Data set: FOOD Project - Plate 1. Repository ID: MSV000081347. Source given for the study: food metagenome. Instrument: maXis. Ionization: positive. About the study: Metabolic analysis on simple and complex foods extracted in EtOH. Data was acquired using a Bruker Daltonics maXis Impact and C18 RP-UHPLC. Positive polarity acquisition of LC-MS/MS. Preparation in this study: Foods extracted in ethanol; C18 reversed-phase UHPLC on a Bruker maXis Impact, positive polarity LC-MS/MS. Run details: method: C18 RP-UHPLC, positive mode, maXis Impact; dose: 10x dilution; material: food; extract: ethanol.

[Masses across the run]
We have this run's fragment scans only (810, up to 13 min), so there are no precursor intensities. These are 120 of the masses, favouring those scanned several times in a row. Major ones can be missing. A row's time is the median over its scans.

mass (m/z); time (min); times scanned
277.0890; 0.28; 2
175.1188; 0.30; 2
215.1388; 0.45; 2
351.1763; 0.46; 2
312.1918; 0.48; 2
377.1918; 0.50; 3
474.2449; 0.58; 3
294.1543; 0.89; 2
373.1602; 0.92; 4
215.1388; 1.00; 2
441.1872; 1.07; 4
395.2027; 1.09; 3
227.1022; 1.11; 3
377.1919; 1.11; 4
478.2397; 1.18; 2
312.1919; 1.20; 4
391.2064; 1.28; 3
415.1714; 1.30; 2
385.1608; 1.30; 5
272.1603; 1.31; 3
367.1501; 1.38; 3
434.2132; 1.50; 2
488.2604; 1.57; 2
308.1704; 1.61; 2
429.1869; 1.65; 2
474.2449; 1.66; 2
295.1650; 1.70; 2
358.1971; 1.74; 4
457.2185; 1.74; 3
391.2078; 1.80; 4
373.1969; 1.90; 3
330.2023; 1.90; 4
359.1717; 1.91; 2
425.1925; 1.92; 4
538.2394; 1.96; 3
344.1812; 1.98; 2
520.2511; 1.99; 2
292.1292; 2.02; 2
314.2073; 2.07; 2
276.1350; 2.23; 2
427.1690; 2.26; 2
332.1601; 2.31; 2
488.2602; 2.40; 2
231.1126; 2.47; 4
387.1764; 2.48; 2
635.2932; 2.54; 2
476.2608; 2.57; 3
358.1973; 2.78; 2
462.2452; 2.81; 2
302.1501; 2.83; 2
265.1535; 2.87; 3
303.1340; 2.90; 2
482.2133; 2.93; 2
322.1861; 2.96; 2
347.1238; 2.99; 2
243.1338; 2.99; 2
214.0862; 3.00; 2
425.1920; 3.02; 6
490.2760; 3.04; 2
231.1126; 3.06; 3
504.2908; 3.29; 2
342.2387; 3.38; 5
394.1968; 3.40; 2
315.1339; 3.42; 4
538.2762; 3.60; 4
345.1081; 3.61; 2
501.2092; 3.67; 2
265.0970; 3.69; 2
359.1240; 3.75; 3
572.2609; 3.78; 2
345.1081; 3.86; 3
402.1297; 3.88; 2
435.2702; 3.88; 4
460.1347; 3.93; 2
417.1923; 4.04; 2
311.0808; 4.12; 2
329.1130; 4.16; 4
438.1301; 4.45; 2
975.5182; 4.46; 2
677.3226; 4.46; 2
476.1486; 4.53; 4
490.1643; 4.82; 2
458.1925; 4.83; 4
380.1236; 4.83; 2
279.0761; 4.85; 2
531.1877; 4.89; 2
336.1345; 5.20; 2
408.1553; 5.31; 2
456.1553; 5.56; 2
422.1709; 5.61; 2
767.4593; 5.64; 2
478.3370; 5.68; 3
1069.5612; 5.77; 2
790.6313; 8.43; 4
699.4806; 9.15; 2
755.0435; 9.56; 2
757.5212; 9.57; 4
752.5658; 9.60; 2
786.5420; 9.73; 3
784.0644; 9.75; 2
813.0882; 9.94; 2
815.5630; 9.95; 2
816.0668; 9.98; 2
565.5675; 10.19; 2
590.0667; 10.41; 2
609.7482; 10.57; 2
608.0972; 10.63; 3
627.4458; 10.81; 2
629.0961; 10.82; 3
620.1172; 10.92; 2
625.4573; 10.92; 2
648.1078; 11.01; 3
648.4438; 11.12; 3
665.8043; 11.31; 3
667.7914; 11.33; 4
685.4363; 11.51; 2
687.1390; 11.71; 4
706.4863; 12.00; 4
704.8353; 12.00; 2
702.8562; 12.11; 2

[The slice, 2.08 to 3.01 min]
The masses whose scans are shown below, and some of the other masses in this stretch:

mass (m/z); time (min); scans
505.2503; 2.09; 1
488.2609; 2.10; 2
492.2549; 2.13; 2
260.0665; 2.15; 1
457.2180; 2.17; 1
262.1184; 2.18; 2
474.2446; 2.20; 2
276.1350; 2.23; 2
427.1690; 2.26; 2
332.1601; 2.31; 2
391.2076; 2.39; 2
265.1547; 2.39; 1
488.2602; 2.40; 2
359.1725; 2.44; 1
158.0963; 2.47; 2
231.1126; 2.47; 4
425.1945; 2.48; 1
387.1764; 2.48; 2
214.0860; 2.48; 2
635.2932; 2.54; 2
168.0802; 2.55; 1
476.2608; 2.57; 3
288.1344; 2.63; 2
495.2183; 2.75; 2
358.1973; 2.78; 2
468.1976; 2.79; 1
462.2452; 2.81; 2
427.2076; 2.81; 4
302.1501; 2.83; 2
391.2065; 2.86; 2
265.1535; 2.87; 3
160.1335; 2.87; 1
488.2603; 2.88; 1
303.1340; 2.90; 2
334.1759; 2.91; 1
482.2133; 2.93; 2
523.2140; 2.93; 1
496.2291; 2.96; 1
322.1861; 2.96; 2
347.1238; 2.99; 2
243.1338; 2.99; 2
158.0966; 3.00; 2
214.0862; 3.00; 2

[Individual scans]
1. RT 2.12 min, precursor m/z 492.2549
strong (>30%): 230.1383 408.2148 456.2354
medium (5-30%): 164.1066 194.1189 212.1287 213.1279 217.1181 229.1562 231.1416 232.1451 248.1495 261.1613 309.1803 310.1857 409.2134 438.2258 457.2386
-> Best ion formula, uncertain: C21H38N3O10+. Estimated probability 0.63.
Fragment ions:
  456.2354: C21H34N3O8+ (2 H2O lost)
  309.1803: C16H25N2O4+
  248.1495: C11H22NO5+
  230.1383: C11H20NO4+
  217.1181: C9H17N2O4+
  213.1279: C15H17O+
  212.1287: C11H18NO3+
  164.1066: C10H14NO+

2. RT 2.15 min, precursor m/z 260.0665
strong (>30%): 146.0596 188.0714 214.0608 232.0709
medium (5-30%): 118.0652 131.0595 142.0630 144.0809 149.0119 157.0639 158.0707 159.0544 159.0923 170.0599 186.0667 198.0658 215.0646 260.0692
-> Best ion formula, uncertain: C12H10N3O4+. Estimated probability 0.76.
Fragment ions:
  260.0692: C12H10N3O4+ (precursor)
  232.0709: C11H10N3O3+ (CO lost)
  214.0608: C11H8N3O2+ (CH2O2 lost)
  198.0658: C11H8N3O+ (CH2O3 lost)
  188.0714: C11H10NO2+ (CN2O2 lost)
  186.0667: C10H8N3O+ (C2H2O3 lost)
  170.0599: C11H8NO+ (CH2N2O3 lost)
  159.0544: C9H7N2O+
  158.0707: C9H8N3+
  146.0596: C9H8NO+
  144.0809: C10H10N+
  131.0595: C8H7N2+
  118.0652: C8H8N+

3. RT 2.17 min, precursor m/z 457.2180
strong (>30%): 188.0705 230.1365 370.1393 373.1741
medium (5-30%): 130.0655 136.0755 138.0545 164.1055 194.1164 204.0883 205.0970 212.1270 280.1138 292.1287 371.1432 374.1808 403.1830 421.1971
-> The ion is C21H33N2O9+. This ion alone may not settle the call. Estimated probability 0.90.
Fragment ions:
  421.1971: C21H29N2O7+ (2 H2O lost)
  403.1830: C18H29NO9+•
  374.1808: C17H28NO8+ (C4H5NO lost)
  373.1741: C17H27NO8+•
  205.0970: C11H13N2O2+
  188.0705: C11H10NO2+
  138.0545: C7H8NO2+
  136.0755: C8H10NO+
  130.0655: C9H8N+

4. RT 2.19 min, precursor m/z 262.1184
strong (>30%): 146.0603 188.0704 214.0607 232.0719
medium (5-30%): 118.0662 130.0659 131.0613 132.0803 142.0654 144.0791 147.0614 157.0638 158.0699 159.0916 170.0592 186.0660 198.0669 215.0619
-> [M+H]+ of C13H15N3O3; a weak lead is Glycyl-tryptophan, NCC(=O)NC(Cc1c[nH]c2ccccc12)C(=O)O or something close to it. Estimated probability 0.67.
Fragment ions:
  232.0719: C11H10N3O3+ (C2H6 lost)
  214.0607: C11H8N3O2+
  198.0669: C11H8N3O+
  188.0704: C11H10NO2+ (C2H6N2O lost)
  186.0660: C10H8N3O+ (C3H8O2 lost)
  170.0592: C11H8NO+ (C2H8N2O2 lost)
  159.0916: C10H11N2+
  157.0638: C9H7N3+•
  146.0603: C9H8NO+
  142.0654: C10H8N+
  132.0803: C9H10N+
  131.0613: C8H7N2+
  130.0659: C9H8N+
  118.0662: C8H8N+

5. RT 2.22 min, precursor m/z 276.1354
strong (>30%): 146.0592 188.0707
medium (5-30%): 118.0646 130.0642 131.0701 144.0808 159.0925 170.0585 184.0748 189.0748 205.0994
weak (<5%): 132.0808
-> [M+H]+ of C14H17N3O3; probably Alanyl-tryptophan, CC(N)C(=O)NC(Cc1c[nH]c2ccccc12)C(=O)O or a near isomer. Estimated probability 0.71.
Fragment ions:
  188.0707: C11H10NO2+ (C3H8N2O lost)
  159.0925: C10H11N2+
  146.0592: C9H8NO+
  144.0808: C10H10N+
  132.0808: C9H10N+
  130.0642: C9H8N+
  118.0646: C8H8N+

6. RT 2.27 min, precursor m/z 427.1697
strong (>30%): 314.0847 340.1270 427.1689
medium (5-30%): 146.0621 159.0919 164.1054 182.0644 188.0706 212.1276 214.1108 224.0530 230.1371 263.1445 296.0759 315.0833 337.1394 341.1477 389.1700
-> By mass alone: 159.0919 C10H11N2+. Often a marker: 159.0919 (tryptophan immonium); isomers are possible.

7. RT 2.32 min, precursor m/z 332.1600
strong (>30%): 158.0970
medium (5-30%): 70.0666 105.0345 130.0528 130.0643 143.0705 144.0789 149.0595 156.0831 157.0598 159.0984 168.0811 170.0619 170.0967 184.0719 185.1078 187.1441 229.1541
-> Ion C17H22N3O4+, likely [M+H]+ of C17H21N3O4; structure open. Estimated probability 0.93.
Fragment ions:
  185.1078: C12H13N2+
  184.0719: C7H10N3O3+
  170.0967: C12H12N+
  168.0811: C12H10N+
  158.0970: C11H12N+
  149.0595: C9H9O2+
  143.0705: C7H11O3+
  130.0643: C9H8N+
  105.0345: C7H5O+
Chance of each structure for C17H21N3O4 [M+H]+:
  0.20 CC1NC(C(=O)NC(C(=O)O)C(C)O)Cc2c1[nH]c1ccccc21 (in silico)
  0.80 something else

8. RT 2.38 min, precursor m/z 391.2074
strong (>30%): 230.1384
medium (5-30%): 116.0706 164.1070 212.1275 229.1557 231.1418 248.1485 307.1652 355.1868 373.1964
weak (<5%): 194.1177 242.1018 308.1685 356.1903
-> Ion C17H31N2O8+, likely [M+H]+ of C17H30N2O8; structure open. Estimated probability 0.94.
Fragment ions:
  373.1964: C17H29N2O7+ (H2O lost)
  355.1868: C17H27N2O6+ (2 H2O lost)
  307.1652: C16H23N2O4+
  248.1485: C11H22NO5+
  242.1018: C11H16NO5+
  230.1384: C11H20NO4+
  229.1557: C11H21N2O3+
  212.1275: C11H18NO3+
  194.1177: C11H16NO2+
  164.1070: C10H14NO+
  116.0706: C5H10NO2+
Chance of each structure for C17H30N2O8 [M+H]+:
  0.17 CC(C)CC(NCC(=O)C(O)C(O)C(O)CO)C(=O)N1CCCC1C(=O)O (in silico)
  0.03 CCC(C)C(NCC(=O)C(O)C(O)C(O)CO)C(=O)N1CCCC1C(=O)O (in silico)
  0.80 something else

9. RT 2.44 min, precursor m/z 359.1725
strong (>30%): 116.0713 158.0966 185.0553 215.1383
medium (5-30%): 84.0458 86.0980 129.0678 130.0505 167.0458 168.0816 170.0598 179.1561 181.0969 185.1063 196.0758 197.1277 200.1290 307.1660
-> Ion C18H23N4O4+, likely [M+H]+ of C18H22N4O4; structure open. Estimated probability 0.92. Likely class: Carboxylic acids and derivatives.
Fragment ions:
  215.1383: C10H19N2O3+
  200.1290: C10H18NO3+
  197.1277: C10H17N2O2+
  196.0758: C13H10NO+
  185.0553: C7H9N2O4+
  181.0969: C9H13N2O2+
  170.0598: C11H8NO+
  168.0816: C12H10N+
  167.0458: C7H7N2O3+
  158.0966: C11H12N+
  130.0505: C5H8NO3+
  116.0713: C5H10NO2+
Chance of each structure for C18H22N4O4 [M+H]+:
  0.18 CC1NC(C(=O)NC(CCC(N)=O)C(=O)O)Cc2c1[nH]c1ccccc21 (in silico)
  0.82 something else

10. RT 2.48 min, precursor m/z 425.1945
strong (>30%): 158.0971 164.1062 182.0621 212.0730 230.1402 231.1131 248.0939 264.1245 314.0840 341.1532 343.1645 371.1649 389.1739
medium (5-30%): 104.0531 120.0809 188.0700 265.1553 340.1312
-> Precursor loses 2 H2O to 389.1739. By mass alone: 120.0809 C8H10N+. Often a marker: 120.0809 (phenylalanine immonium); isomers are possible.

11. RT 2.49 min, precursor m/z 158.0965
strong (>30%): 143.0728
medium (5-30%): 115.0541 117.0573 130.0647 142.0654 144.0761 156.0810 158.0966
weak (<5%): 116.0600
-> The ion is C11H12N+. May be an in-source fragment. Estimated probability 1.00.
Fragment ions:
  158.0966: C11H12N+ (precursor)
  143.0728: C10H9N+•
  142.0654: C10H8N+ (CH4 lost)
  130.0647: C9H8N+ (C2H4 lost)
  115.0541: C9H7+ (C2H5N lost)

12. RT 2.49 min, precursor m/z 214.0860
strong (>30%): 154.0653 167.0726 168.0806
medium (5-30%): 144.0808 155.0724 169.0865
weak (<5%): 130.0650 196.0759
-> The ion is C13H12NO2+. Estimated probability 1.00.
Fragment ions:
  196.0759: C13H10NO+ (H2O lost)
  168.0806: C12H10N+ (CH2O2 lost)
  167.0726: C12H9N+•
  154.0653: C11H8N+ (C2H4O2 lost)
  144.0808: C10H10N+ (C3H2O2 lost)
  130.0650: C9H8N+ (C4H4O2 lost)

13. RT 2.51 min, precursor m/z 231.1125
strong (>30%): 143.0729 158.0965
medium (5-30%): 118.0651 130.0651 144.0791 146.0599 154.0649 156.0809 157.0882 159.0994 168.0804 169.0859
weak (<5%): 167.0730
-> [M+H]+, C13H14N2O2, CC1NC(C(=O)O)Cc2c1[nH]c1ccccc21, Tetrahydroharman-3-carboxylic acid [level 2].
Fragment ions:
  168.0804: C12H10N+ (CH5NO2 lost)
  158.0965: C11H12N+ (C2H3NO2 lost)
  157.0882: C11H11N+•
  156.0809: C11H10N+ (C2H5NO2 lost)
  154.0649: C11H8N+ (C2H7NO2 lost)
  146.0599: C9H8NO+ (C4H7NO lost)
  143.0729: C10H9N+•
  130.0651: C9H8N+ indolylmethyl (quinolinium)
  118.0651: C8H8N+

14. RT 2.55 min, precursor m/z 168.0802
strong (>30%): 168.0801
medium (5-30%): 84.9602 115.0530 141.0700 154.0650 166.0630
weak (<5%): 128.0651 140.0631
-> Best ion formula, uncertain: C12H10N+. May be an in-source fragment.

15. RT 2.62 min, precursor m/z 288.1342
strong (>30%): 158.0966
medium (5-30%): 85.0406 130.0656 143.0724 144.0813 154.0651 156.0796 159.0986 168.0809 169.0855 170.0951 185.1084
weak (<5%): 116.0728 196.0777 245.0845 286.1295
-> The ion is C15H18N3O3+. Estimated probability 1.00.
Fragment ions:
  168.0809: C12H10N+
  158.0966: C11H12N+
  154.0651: C11H8N+
  144.0813: C10H10N+
  143.0724: C10H9N+•
  130.0656: C9H8N+
  85.0406: C3H5N2O+

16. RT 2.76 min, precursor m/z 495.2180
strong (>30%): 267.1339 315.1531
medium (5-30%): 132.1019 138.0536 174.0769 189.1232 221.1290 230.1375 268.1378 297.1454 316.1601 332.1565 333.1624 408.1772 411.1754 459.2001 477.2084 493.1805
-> Ion C20H35N2O12+, likely [M+H]+ of C20H34N2O12; structure open. Estimated probability 0.79.
Fragment ions:
  477.2084: C20H33N2O11+ (H2O lost)
  411.1754: C19H27N2O8+
  316.1601: C11H26NO9+
  297.1454: C14H21N2O5+
  267.1339: C13H19N2O4+
  221.1290: C12H17N2O2+
  189.1232: C8H17N2O3+
  174.0769: C7H12NO4+
  132.1019: C6H14NO2+

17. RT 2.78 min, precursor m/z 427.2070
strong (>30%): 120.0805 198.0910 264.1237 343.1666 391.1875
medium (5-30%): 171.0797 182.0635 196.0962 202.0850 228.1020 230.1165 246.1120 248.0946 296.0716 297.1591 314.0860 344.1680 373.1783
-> Ion C20H31N2O8+, likely [M+H]+ of C20H30N2O8; structure open. Estimated probability 0.94.
Fragment ions:
  391.1875: C20H27N2O6+ (2 H2O lost)
  343.1666: C19H23N2O4+
  297.1591: C18H21N2O2+
  264.1237: C14H18NO4+
  246.1120: C14H16NO3+
  228.1020: C14H14NO2+
  198.0910: C13H12NO+
  196.0962: C10H14NO3+
  171.0797: C12H11O+
  120.0805: C8H10N+
Chance of each structure for C20H30N2O8 [M+H]+:
  0.13 CC(C)C(NC(=O)C(Cc1ccccc1)NCC(=O)C(O)C(O)C(O)CO)C(=O)O (in silico)
  0.87 something else

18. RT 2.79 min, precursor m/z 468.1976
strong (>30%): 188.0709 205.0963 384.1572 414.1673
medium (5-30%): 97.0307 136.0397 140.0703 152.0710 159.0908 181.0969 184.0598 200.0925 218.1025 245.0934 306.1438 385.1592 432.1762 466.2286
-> Best ion formula, uncertain: C21H30N3O9+. Estimated probability 0.83.
Fragment ions:
  432.1762: C21H26N3O7+ (2 H2O lost)
  414.1673: C21H24N3O6+ (3 H2O lost)
  218.1025: C9H16NO5+
  205.0963: C11H13N2O2+
  200.0925: C9H14NO4+
  188.0709: C11H10NO2+
  184.0598: C8H10NO4+
  181.0969: C9H13N2O2+
  159.0908: C10H11N2+
  152.0710: C8H10NO2+
  140.0703: C7H10NO2+
  136.0397: C7H6NO2+

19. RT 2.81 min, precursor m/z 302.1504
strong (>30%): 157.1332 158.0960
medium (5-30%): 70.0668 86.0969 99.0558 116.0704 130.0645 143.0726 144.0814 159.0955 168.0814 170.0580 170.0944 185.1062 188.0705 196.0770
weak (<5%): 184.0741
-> Ion C16H20N3O3+, likely [M+H]+ of C16H19N3O3; structure open. Estimated probability 0.96.
Fragment ions:
  188.0705: C11H10NO2+
  168.0814: C12H10N+
  158.0960: C11H12N+
  144.0814: C10H10N+
  143.0726: C10H9N+•
  130.0645: C9H8N+
  116.0704: C5H10NO2+
  99.0558: C4H7N2O+
  86.0969: C5H12N+
Chance of each structure for C16H19N3O3 [M+H]+:
  0.19 CC(NC(=O)C1Cc2c([nH]c3ccccc23)C(C)N1)C(=O)O (in silico)
  0.81 something else

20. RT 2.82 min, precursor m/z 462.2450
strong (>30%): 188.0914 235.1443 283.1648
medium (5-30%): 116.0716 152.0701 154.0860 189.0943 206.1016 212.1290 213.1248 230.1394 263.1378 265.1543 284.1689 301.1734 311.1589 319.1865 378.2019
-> Ion C20H36N3O9+, likely [M+H]+ of C20H35N3O9; structure open. Estimated probability 0.83.
Fragment ions:
  378.2019: C19H28N3O5+
  319.1865: C14H27N2O6+
  283.1648: C14H23N2O4+
  265.1543: C14H21N2O3+
  235.1443: C13H19N2O2+
  230.1394: C11H20NO4+
  212.1290: C11H18NO3+
  206.1016: C8H16NO5+
  188.0914: C8H14NO4+
  154.0860: C8H12NO2+
  152.0701: C8H10NO2+
  116.0716: C5H10NO2+
Chance of each structure for C20H35N3O9 [M+H]+:
  0.07 CC(C)CC(NC(=O)C(C)NCC(=O)C(O)C(O)C(O)CO)C(=O)N1CCCC1C(=O)O (in silico)
  0.05 CCC(C)C(NC(=O)C(C)NCC(=O)C(O)C(O)C(O)CO)C(=O)N1CCCC1C(=O)O (in silico)
  0.88 something else

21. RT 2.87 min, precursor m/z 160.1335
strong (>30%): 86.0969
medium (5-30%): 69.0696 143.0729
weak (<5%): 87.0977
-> The ion is C8H18NO2+. Estimated probability 1.00.
Fragment ions:
  86.0969: C5H12N+ (C3H6O2 lost)
  69.0696: C5H9+ (C3H9NO2 lost)

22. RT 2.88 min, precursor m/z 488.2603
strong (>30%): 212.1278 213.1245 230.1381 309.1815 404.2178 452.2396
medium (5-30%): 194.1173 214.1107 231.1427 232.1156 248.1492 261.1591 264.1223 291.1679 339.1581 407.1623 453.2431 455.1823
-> Ion C22H38N3O9+, likely [M+H]+ of C22H37N3O9; structure open. Estimated probability 0.91.
Fragment ions:
  452.2396: C22H34N3O7+ (2 H2O lost)
  404.2178: C21H30N3O5+
  309.1815: C16H25N2O4+
  264.1223: C14H18NO4+
  261.1591: C15H21N2O2+
  248.1492: C11H22NO5+
  230.1381: C11H20NO4+
  214.1107: C13H14N2O+•
  213.1245: C10H17N2O3+
  212.1278: C11H18NO3+
  194.1173: C11H16NO2+
Chance of each structure for C22H37N3O9 [M+H]+:
  0.10 CC(C)CC(NCC(=O)C(O)C(O)C(O)CO)C(=O)N1CCCC1C(=O)N1CCCC1C(=O)O (in silico)
  0.06 CCC(C)C(NCC(=O)C(O)C(O)C(O)CO)C(=O)N1CCCC1C(=O)N1CCCC1C(=O)O (in silico)
  0.84 something else

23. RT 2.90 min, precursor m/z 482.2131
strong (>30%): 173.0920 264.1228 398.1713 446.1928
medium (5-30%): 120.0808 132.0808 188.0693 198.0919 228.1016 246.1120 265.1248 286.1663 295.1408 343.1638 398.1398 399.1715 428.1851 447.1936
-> Precursor loses 2 H2O to 446.1928. By mass alone: 173.0920 C7H13N2O3+, 132.0808 C9H10N+, 120.0808 C8H10N+.

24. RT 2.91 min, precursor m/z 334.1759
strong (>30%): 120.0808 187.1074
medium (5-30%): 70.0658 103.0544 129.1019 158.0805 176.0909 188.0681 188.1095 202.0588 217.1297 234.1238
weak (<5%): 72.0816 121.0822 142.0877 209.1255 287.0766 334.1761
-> Ion C17H24N3O4+, likely [M+H]+ of C17H23N3O4; structure open. Estimated probability 0.83.
Fragment ions:
  334.1761: C17H24N3O4+ (precursor)
  234.1238: C12H16N3O2+
  187.1074: C8H15N2O3+
  176.0909: C7H14NO4+
  158.0805: C7H12NO3+
  129.1019: C6H13N2O+
  120.0808: C8H10N+
  103.0544: C8H7+
  72.0816: C4H10N+
  70.0658: C4H8N+
Chance of each structure for C17H23N3O4 [M+H]+:
  0.38 Phe-Pro-Ala, CC(NC(=O)C1CCCN1C(=O)C(N)Cc1ccccc1)C(=O)O
  0.62 something else

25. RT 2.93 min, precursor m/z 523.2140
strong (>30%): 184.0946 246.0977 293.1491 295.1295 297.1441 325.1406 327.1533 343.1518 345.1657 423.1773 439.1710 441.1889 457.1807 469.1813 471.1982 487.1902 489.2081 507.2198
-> Precursor loses C6H12O6 to 343.1518.

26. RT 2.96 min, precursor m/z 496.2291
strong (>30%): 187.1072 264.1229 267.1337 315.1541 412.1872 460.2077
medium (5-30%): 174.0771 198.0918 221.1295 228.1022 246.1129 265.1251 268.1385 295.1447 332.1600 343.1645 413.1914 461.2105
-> Ion C23H34N3O9+, likely [M+H]+ of C23H33N3O9; structure open. Estimated probability 0.70.
Fragment ions:
  460.2077: C23H30N3O7+ (2 H2O lost)
  412.1872: C22H26N3O5+
  343.1645: C19H23N2O4+
  332.1600: C17H22N3O4+
  315.1541: C14H23N2O6+
  267.1337: C13H19N2O4+
  264.1229: C14H18NO4+
  246.1129: C14H16NO3+
  228.1022: C14H14NO2+
  221.1295: C12H17N2O2+
  198.0918: C13H12NO+
  187.1072: C8H15N2O3+
  174.0771: C7H12NO4+

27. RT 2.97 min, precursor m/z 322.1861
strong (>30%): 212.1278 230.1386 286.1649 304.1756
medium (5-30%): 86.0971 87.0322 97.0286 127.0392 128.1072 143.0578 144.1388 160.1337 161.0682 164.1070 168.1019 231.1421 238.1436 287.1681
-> Level 3: related to the [M+H]+ ion of a known compound, CC(C)(C)C(N)C(=O)OCC(=O)C(O)C(O)C(O)CO, with +C2H4 (+28.0313 Da). So [M+H]+ of C14H27NO7. The scaffold is a hypothesis.
Fragment ions:
  304.1756: C14H26NO6+ (H2O lost)
  286.1649: C14H24NO5+ (2 H2O lost)
  238.1436: C13H20NO3+
  230.1386: C11H20NO4+ (C3H8O3 lost)
  212.1278: C11H18NO3+
  168.1019: C9H14NO2+
  164.1070: C10H14NO+
  160.1337: C8H18NO2+
  144.1388: C8H18NO+
  128.1072: C7H14NO+
  97.0286: C5H5O2+
  86.0971: C5H12N+

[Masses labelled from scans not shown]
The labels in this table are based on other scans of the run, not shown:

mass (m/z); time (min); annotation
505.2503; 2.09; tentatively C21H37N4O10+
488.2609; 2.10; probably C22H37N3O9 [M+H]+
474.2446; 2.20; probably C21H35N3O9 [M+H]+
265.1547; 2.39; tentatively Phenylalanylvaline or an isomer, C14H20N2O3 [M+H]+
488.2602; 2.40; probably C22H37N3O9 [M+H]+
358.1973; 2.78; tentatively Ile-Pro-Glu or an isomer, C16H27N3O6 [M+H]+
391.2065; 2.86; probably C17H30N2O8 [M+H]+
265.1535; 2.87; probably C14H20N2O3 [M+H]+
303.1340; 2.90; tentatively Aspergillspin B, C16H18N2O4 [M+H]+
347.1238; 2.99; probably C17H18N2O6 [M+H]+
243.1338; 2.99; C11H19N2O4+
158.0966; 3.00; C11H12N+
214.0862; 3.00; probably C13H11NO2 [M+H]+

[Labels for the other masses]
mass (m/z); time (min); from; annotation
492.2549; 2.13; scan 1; tentatively C21H38N3O10+
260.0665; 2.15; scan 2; tentatively C12H10N3O4+
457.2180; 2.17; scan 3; probably C21H33N2O9+
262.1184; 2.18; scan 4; tentatively Glycyl-tryptophan or an isomer, C13H15N3O3 [M+H]+
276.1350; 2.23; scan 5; likely Alanyl-tryptophan or an isomer, C14H17N3O3 [M+H]+
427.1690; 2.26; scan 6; unlabelled
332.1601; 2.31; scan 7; probably C17H21N3O4 [M+H]+
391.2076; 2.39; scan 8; probably C17H30N2O8 [M+H]+
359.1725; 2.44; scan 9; probably C18H22N4O4 [M+H]+
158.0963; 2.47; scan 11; C11H12N+
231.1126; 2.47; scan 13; putatively Tetrahydroharman-3-carboxylic acid, C13H14N2O2 [M+H]+
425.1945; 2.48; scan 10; unlabelled
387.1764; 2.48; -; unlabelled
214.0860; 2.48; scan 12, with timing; probably [M+H-NH3]+ of the molecule that gives 231.1126 (putatively Tetrahydroharman-3-carboxylic acid)
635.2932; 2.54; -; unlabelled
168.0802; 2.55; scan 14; tentatively C12H10N+
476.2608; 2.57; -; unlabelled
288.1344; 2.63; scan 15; C15H18N3O3+
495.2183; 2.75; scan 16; probably C20H34N2O12 [M+H]+
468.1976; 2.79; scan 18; tentatively C21H30N3O9+
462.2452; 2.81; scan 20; probably C20H35N3O9 [M+H]+
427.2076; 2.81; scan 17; probably C20H30N2O8 [M+H]+
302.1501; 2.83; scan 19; probably C16H19N3O3 [M+H]+
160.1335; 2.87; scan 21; C8H18NO2+
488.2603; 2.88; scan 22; probably C22H37N3O9 [M+H]+
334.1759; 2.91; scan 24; probably C17H23N3O4 [M+H]+
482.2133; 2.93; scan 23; unlabelled
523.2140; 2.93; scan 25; unlabelled
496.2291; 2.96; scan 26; probably C23H33N3O9 [M+H]+
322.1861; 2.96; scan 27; probably C14H27NO7 [M+H]+

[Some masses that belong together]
- At 2.47 min, 2 masses probably come from one molecule, putatively Tetrahydroharman-3-carboxylic acid (C13H14N2O2): 231.1126 [M+H]+ and 214.0860 [M+H-NH3]+.